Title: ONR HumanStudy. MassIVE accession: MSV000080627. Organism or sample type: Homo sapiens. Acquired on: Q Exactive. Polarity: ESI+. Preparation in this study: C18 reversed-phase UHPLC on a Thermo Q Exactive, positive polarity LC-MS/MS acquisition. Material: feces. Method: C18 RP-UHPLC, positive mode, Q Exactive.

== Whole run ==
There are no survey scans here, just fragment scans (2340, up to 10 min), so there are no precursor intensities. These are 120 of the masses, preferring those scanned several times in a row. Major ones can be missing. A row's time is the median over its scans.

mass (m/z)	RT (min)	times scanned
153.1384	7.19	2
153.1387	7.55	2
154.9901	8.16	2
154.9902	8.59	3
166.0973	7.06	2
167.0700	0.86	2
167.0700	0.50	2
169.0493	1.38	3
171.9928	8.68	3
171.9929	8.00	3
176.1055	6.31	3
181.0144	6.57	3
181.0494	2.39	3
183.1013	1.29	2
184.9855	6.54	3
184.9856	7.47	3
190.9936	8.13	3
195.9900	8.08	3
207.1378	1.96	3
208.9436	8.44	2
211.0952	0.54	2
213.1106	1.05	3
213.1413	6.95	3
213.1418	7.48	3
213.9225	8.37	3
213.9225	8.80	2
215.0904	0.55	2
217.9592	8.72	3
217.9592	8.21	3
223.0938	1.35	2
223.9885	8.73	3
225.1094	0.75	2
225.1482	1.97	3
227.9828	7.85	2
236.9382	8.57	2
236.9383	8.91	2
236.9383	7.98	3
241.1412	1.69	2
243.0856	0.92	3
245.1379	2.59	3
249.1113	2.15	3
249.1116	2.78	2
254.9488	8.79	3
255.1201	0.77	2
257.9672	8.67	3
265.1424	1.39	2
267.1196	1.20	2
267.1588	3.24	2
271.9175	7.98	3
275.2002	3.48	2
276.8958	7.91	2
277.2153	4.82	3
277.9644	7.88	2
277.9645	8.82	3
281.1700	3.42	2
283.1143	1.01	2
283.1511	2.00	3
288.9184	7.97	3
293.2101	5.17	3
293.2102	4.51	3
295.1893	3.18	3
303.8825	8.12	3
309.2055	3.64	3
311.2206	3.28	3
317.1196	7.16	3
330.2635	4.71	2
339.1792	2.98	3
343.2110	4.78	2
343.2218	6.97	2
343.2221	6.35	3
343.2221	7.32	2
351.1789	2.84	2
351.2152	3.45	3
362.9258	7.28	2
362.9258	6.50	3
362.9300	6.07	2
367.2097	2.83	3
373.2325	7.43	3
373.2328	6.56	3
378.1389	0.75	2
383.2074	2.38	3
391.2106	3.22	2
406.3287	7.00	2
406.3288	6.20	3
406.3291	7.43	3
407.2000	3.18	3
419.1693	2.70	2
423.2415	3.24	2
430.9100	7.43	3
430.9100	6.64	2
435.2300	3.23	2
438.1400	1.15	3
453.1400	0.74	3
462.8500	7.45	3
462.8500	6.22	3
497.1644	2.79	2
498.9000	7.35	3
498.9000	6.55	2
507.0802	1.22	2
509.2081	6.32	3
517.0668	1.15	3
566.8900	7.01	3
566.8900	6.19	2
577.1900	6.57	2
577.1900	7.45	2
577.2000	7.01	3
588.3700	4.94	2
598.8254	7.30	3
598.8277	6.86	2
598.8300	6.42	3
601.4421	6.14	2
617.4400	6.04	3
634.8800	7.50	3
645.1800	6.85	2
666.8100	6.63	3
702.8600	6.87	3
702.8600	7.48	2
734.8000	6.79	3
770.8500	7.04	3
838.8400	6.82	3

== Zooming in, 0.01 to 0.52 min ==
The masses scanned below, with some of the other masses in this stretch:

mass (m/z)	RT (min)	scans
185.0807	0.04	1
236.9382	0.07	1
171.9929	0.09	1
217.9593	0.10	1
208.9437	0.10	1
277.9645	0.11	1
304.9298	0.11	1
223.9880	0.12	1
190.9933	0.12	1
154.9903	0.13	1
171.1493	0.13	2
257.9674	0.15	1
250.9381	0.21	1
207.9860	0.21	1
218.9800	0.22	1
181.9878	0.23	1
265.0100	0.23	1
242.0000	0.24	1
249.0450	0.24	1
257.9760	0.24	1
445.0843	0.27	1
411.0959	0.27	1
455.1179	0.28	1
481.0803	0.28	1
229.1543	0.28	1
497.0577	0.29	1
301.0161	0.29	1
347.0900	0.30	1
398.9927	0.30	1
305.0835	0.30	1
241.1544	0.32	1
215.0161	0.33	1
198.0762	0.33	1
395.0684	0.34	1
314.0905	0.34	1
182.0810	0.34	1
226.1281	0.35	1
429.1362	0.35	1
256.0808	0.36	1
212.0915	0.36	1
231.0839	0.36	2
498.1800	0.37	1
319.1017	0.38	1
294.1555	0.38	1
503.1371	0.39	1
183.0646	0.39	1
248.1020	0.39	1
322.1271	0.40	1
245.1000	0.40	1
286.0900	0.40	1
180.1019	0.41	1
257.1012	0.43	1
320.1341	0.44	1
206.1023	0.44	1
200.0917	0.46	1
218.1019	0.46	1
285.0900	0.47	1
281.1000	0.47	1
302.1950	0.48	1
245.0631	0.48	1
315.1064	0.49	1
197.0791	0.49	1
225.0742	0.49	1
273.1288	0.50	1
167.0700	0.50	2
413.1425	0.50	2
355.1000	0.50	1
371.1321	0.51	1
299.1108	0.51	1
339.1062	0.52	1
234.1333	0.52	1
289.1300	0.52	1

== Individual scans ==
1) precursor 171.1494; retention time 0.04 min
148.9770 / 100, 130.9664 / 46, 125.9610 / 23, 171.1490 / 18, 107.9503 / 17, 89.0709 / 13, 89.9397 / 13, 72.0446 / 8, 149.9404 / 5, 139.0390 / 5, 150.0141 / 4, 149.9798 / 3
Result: Ion formula probably C9H19N2O+. Some main peaks are unassigned, so the spectrum may be mixed.

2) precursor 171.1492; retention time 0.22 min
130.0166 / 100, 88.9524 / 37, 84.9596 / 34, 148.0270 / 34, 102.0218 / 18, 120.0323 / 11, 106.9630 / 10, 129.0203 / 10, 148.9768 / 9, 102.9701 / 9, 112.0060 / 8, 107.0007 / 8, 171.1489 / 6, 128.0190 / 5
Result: Ion formula probably C9H19N2O+. A better scan would help confirm this. Some main peaks are unassigned, so the spectrum may be mixed.

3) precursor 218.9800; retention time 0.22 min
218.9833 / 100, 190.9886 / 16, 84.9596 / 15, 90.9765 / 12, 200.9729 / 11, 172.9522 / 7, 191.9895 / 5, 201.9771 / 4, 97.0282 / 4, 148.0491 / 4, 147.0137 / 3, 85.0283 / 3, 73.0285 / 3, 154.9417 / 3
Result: Likely iron adduct ion: FeC9H9NS+. A better scan would help confirm this. Estimated probability 0.89.

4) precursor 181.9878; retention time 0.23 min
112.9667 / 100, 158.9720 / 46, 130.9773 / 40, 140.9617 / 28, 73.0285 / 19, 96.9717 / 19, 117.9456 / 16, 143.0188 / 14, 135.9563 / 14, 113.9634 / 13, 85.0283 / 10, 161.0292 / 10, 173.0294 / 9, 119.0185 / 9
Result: Likely inorganic or metal-containing ion. Estimated probability 0.80.

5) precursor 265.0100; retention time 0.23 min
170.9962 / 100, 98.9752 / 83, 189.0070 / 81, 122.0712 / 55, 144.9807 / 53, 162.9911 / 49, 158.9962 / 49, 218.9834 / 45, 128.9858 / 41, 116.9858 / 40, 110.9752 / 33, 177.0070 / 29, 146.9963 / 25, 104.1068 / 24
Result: Likely calcium adduct ion: CaC6H11NO8+. Estimated probability 0.67.

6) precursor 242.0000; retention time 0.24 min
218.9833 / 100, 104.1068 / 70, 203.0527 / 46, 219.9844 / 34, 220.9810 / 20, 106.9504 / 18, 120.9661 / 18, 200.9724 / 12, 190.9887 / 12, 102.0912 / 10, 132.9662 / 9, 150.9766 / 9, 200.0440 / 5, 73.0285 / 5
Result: Likely inorganic or metal-containing ion. A better scan would help confirm this. Estimated probability 0.78.

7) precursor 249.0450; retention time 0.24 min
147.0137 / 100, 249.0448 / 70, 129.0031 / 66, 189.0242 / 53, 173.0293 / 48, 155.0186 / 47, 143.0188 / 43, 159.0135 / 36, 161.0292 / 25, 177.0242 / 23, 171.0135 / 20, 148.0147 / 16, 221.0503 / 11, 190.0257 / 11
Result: Ranked ion formulas (unconfirmed): C12H7F2N2O2+ 0.59. The first would be C12H6F2N2O2 as [M+H]+. Assuming C12H7F2N2O2+: peaks explained: 221.0503 C11H7F2N2O+, 177.0242 C9H3F2N2+. Losses from the precursor: CO to 221.0503, C2H4O2 to 189.0242.

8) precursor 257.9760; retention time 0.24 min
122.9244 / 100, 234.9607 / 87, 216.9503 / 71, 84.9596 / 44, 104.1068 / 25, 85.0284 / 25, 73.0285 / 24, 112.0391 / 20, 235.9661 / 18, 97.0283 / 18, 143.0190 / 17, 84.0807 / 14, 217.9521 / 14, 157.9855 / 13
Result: Likely inorganic or metal-containing ion. A better scan would help confirm this. Estimated probability 0.78.

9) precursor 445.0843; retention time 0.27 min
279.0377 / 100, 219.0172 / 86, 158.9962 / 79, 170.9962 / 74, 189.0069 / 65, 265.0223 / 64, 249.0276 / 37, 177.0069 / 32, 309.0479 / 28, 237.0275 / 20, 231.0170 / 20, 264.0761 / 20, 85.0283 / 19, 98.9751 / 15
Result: Ranked ion formulas (unconfirmed): C16H21N4O7S2+ 0.09. Losses from the precursor: C6H12O6 to 265.0223. By mass alone: 85.0283 C4H5O2+.

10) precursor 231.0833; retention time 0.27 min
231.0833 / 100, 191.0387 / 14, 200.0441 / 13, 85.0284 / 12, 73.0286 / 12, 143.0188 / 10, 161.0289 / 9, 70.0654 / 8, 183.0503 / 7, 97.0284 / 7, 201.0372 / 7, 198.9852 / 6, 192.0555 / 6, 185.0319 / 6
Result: By mass alone: 73.0286 C3H5O2+.

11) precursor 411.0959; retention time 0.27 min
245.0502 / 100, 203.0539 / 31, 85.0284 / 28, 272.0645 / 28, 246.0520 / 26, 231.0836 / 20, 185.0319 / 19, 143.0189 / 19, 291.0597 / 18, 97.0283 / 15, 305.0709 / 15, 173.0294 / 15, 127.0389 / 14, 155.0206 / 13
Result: Ranked ion formulas (unconfirmed): C16H19N4O7S+ 0.19. By mass alone: 85.0284 C4H5O2+.

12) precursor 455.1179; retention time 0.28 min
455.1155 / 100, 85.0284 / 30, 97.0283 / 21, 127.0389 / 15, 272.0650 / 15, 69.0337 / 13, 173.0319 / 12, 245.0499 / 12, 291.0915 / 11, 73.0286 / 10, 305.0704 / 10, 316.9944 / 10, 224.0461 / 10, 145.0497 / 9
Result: By mass alone: 85.0284 C4H5O2+, 73.0286 C3H5O2+.

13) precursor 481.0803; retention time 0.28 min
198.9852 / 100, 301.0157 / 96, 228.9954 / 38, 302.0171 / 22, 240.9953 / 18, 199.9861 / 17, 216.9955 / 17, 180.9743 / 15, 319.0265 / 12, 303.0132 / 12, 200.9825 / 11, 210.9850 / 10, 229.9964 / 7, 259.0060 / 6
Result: Losses from the precursor: C6H10O5 to 319.0265, C6H12O6 to 301.0157.

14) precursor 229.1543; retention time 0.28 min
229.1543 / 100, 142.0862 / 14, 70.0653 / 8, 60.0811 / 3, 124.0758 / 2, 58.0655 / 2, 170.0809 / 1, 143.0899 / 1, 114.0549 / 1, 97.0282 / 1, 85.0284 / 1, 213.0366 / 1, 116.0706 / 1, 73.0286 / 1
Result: [M]+ of C11H21N2O3, probably Tmap, CC(C(=O)N1CCCC1C(=O)[O-])[N+](C)(C)C. Estimated probability 0.70. Likely class: Carboxylic acids and derivatives.
Chance of each structure for C11H20N2O3 [M]+:
  Tmap, CC(C(=O)N1CCCC1C(=O)[O-])[N+](C)(C)C, p=0.70
  not listed, p=0.30
Peak assignments:
  229.1543 C11H21N2O3+ (precursor)
  170.0809 C8H12NO3+
  142.0862 C7H12NO2+
  124.0758 C7H10NO+
  116.0706 C5H10NO2+
  114.0549 C5H8NO2+
  97.0282 C5H5O2+
  85.0284 C4H5O2+
  73.0286 C3H5O2+
  70.0653 C4H8N+ pyrrolinium (proline/pyrrolidine immonium)
  60.0811 C3H10N+ protonated trimethylamine
  58.0655 C3H8N+

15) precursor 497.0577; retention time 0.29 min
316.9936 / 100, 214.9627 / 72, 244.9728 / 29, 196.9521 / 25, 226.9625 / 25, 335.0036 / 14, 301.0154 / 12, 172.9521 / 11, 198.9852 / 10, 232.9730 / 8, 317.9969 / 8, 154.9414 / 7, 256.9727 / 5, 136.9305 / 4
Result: Likely inorganic or metal-containing ion. Estimated probability 0.80.

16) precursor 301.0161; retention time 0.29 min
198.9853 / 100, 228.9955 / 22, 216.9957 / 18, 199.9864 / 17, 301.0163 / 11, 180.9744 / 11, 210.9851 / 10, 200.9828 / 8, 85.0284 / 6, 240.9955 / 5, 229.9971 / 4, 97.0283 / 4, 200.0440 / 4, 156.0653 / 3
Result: By mass alone: 85.0284 C4H5O2+.

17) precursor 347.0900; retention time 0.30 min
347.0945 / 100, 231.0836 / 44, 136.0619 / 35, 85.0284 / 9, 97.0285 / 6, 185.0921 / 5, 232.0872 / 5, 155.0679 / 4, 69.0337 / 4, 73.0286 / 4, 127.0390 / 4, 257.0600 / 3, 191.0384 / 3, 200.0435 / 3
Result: By mass alone: 85.0284 C4H5O2+, 73.0286 C3H5O2+.

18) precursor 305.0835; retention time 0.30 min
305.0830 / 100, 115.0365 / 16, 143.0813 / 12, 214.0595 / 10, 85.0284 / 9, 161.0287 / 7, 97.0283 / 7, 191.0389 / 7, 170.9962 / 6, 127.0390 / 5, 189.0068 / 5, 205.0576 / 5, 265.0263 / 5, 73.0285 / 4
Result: By mass alone: 85.0284 C4H5O2+, 73.0285 C3H5O2+.

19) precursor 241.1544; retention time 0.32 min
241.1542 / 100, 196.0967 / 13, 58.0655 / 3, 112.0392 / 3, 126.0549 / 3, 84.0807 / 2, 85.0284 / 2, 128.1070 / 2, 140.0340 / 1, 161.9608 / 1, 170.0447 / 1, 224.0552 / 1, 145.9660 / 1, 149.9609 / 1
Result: Ion formula probably C12H21N2O3+. Estimated probability 0.66.
Peak assignments:
  241.1542 C12H21N2O3+ (precursor)
  196.0967 C10H14NO3+
  140.0340 C6H6NO3+
  128.1070 C7H14NO+
  126.0549 C6H8NO2+
  112.0392 C5H6NO2+
  85.0284 C4H5O2+
  84.0807 C5H10N+
  58.0655 C3H8N+

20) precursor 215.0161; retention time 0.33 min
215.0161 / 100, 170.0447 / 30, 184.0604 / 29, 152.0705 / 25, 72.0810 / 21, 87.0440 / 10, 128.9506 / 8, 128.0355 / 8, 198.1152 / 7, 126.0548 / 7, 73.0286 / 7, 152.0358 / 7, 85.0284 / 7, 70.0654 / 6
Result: By mass alone: 87.0440 C4H7O2+, 85.0284 C4H5O2+, 73.0286 C3H5O2+.

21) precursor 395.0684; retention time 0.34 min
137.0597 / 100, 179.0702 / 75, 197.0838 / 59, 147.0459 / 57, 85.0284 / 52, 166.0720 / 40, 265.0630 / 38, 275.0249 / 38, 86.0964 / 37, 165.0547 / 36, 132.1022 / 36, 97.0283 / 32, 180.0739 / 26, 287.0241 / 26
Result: Ranked ion formulas (unconfirmed): C14H16N2NaO10+ 0.35. By mass alone: 86.0964 C5H12N+, 85.0284 C4H5O2+.

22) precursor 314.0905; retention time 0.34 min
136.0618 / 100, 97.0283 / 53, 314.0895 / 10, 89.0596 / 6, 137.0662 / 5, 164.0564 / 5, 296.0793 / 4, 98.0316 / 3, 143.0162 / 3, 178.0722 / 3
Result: Formula C11H15N5O4S, ion [M+H]+. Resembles 5'-Deoxy-5'-(methylsulfinyl)adenosine (CS(=O)CC1OC(n2cnc3c(N)ncnc32)C(O)C1O) but not peak for peak; possibly an isomer. (Nucleosides, nucleotides, and analogues / 5'-deoxyribonucleosides).
Peak assignments:
  314.0895 C11H16N5O4S+ (precursor)
  178.0722 C7H8N5O+
  164.0564 C6H6N5O+
  143.0162 C6H7O2S+
  136.0618 C5H6N5+
  97.0283 C5H5O2+

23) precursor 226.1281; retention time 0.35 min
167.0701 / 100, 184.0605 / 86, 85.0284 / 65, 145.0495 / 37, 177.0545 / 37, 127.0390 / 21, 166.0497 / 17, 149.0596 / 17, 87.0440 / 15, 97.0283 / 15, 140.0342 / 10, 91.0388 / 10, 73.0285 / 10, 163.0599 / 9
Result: C8H20NO6+; most likely C8H16O6 as [M+NH4]+. No structure assigned. Some main peaks are unassigned, so the spectrum may be mixed.

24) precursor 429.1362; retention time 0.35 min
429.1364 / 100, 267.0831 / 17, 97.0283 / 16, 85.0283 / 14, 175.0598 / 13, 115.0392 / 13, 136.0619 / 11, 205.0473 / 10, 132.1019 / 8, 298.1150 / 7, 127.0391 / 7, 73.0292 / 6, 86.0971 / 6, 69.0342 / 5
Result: Losses from the precursor: C6H10O5 to 267.0831. By mass alone: 115.0392 C5H7O3+, 86.0971 C5H12N+, 85.0283 C4H5O2+, 73.0292 C3H5O2+.

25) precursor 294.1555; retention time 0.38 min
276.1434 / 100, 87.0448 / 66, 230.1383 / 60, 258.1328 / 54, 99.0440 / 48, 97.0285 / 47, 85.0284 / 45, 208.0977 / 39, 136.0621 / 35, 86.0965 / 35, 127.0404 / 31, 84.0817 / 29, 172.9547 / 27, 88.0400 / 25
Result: C12H24NO7+; most likely C12H23NO7 as [M+H]+. No structure assigned. A better scan would help confirm this. Estimated probability 0.90.
Peak assignments:
  276.1434 C12H22NO6+
  258.1328 C12H20NO5+
  230.1383 C11H20NO4+
  208.0977 C11H14NO3+
  99.0440 C5H7O2+
  97.0285 C5H5O2+
  88.0400 C3H6NO2+
  87.0448 C4H7O2+
  86.0965 C5H12N+
  85.0284 C4H5O2+
  84.0817 C5H10N+

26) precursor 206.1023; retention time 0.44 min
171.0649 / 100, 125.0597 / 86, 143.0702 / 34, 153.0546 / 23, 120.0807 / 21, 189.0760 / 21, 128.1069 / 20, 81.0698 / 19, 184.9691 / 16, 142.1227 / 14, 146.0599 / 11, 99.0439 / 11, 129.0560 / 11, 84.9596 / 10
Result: The ion is C8H16NO5+. Estimated probability 1.00.
Peak assignments:
  189.0760 C8H13O5+
  171.0649 C8H11O4+
  153.0546 C8H9O3+
  143.0702 C7H11O3+
  129.0560 C6H9O3+
  125.0597 C7H9O2+
  99.0439 C5H7O2+
  81.0698 C6H9+

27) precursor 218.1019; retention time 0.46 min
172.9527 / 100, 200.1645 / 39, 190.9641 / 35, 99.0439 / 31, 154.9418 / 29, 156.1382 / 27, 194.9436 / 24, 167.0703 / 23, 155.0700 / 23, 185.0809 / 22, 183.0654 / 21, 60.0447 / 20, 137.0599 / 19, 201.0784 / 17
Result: Ion formula probably C9H16NO5+. A better scan would help confirm this.

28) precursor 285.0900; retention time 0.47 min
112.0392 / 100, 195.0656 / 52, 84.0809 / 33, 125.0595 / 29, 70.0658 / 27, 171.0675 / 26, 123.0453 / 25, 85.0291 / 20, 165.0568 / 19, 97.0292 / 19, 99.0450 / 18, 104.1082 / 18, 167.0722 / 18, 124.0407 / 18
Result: Ranked ion formulas (unconfirmed): C12H17N2O4S+ 0.30. By mass alone: 112.0392 C5H6NO2+, 104.1082 C5H14NO+, 99.0450 C5H7O2+, 85.0291 C4H5O2+, 84.0809 C5H10N+, 70.0658 C4H8N+.

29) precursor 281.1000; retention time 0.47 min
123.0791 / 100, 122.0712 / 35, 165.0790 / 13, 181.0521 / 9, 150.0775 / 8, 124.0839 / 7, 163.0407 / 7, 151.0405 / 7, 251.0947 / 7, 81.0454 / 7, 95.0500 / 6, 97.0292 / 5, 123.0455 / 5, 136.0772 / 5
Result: By mass alone: 97.0292 C5H5O2+, 95.0500 C6H7O+, 81.0454 C4H5N2+.

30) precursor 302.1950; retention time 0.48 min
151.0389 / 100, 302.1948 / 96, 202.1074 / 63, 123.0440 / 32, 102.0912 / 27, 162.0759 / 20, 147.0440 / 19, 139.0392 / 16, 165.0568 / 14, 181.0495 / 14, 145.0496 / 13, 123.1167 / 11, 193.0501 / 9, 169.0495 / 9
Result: Ion formula probably C15H28NO5+. Estimated probability 0.56.
Chance of each structure for C15H27NO5 [M+H]+:
  CC1(C)CC(O)CC(C)(C)N1CCOC(=O)CCC(=O)O, p=0.22
  CC1(C)CC(O)CC(C)(C)N1CCOC(=O)CCOC=O, p=0.08
  not listed, p=0.70
Peak assignments:
  302.1948 C15H28NO5+ (precursor)
  202.1074 C9H16NO4+
  162.0759 C6H12NO4+
  151.0389 C8H7O3+
  147.0440 C9H7O2+
  145.0496 C6H9O4+
  139.0392 C7H7O3+
  123.1167 C9H15+
  123.0440 C7H7O2+
  102.0912 C5H12NO+

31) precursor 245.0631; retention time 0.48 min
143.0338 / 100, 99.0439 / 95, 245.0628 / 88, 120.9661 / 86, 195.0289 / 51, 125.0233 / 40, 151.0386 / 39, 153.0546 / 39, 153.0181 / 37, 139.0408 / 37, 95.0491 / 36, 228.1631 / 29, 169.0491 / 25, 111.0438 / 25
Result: Not annotated.

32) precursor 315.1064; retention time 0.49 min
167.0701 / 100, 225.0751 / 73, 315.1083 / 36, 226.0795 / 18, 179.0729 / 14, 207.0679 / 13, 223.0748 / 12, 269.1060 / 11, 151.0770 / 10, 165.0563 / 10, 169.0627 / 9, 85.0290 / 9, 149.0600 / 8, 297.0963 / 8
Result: Ion formula probably C14H19O8+. Estimated probability 0.78.
Peak assignments:
  315.1083 C14H19O8+ (precursor)
  297.0963 C14H17O7+
  225.0751 C11H13O5+
  167.0701 C9H11O3+
  149.0600 C9H9O2+
  85.0290 C4H5O2+

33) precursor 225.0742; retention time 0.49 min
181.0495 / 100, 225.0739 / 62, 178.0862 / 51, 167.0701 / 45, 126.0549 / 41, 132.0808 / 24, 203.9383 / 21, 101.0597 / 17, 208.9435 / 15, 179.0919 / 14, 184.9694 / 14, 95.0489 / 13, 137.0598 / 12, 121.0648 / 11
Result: By mass alone: 132.0808 C9H10N+.

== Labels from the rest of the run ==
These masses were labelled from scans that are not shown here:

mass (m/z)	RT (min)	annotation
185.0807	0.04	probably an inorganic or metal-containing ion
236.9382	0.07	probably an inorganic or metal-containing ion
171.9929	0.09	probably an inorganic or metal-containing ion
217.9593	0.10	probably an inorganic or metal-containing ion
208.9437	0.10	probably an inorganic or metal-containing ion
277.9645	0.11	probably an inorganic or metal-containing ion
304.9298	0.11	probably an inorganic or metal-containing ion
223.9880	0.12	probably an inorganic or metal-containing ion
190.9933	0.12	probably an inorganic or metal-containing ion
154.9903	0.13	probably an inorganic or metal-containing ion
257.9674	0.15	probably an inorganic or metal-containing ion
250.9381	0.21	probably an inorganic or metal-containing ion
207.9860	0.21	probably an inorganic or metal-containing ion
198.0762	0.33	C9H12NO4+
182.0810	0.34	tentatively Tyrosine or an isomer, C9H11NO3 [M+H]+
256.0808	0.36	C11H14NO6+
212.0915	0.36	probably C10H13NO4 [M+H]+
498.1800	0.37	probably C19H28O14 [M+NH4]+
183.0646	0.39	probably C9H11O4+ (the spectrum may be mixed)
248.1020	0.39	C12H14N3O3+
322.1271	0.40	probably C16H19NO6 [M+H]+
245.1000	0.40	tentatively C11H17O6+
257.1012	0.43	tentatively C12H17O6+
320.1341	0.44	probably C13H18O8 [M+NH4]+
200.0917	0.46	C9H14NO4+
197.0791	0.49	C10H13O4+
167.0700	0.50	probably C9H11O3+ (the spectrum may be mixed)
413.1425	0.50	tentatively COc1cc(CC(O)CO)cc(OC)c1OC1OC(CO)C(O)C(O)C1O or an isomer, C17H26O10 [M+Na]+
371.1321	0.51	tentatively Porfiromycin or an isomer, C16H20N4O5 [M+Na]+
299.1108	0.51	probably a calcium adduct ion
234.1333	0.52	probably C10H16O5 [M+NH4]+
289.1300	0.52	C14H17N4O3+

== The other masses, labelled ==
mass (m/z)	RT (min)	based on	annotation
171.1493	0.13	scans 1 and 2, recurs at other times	tentatively C9H19N2O+ (the spectrum may be mixed) (perhaps background, or a peak's tail)
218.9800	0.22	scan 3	probably an iron adduct ion
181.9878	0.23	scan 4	probably an inorganic or metal-containing ion
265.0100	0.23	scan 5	probably a calcium adduct ion
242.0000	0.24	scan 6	probably an inorganic or metal-containing ion
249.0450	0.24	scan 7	unlabelled
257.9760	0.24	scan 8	probably an inorganic or metal-containing ion
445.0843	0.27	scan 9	unlabelled
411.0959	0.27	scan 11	unlabelled
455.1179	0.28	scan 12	unlabelled
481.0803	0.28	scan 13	unlabelled
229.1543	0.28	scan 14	likely Tmap, C11H21N2O3 [M]+
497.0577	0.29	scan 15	probably an inorganic or metal-containing ion
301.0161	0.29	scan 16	unlabelled
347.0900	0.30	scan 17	unlabelled
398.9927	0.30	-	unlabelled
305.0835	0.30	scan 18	unlabelled
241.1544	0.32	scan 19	tentatively C12H21N2O3+
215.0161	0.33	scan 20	unlabelled
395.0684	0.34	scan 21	unlabelled
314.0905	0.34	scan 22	tentatively 5'-Deoxy-5'-(methylsulfinyl)adenosine or an isomer, C11H15N5O4S [M+H]+
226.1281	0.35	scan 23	probably C8H16O6 [M+NH4]+ (the spectrum may be mixed)
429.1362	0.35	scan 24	unlabelled
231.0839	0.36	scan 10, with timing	probably [M+Na]+ of the molecule that gives 226.1281 (C8H16O6)
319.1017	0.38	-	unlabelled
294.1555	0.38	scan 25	probably C12H23NO7 [M+H]+
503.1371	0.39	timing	probably [M+Na]+ of the molecule that gives 498.1800 (C19H28O14)
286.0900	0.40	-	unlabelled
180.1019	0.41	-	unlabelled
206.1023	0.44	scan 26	C8H16NO5+
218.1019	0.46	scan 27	tentatively C9H16NO5+
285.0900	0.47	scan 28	unlabelled
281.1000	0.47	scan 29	unlabelled
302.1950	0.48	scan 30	tentatively C15H28NO5+
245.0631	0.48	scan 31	unlabelled
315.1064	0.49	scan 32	tentatively C14H19O8+
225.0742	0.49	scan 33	unlabelled
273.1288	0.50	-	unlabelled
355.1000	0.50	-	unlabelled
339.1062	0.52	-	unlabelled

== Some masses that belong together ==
- At 0.35 min, 2 masses probably come from one molecule, C8H16O6: 226.1281 [M+NH4]+ and 231.0839 [M+Na]+.
- At 0.37 min, 2 masses probably come from one molecule, C19H28O14: 498.1800 [M+NH4]+ and 503.1371 [M+Na]+.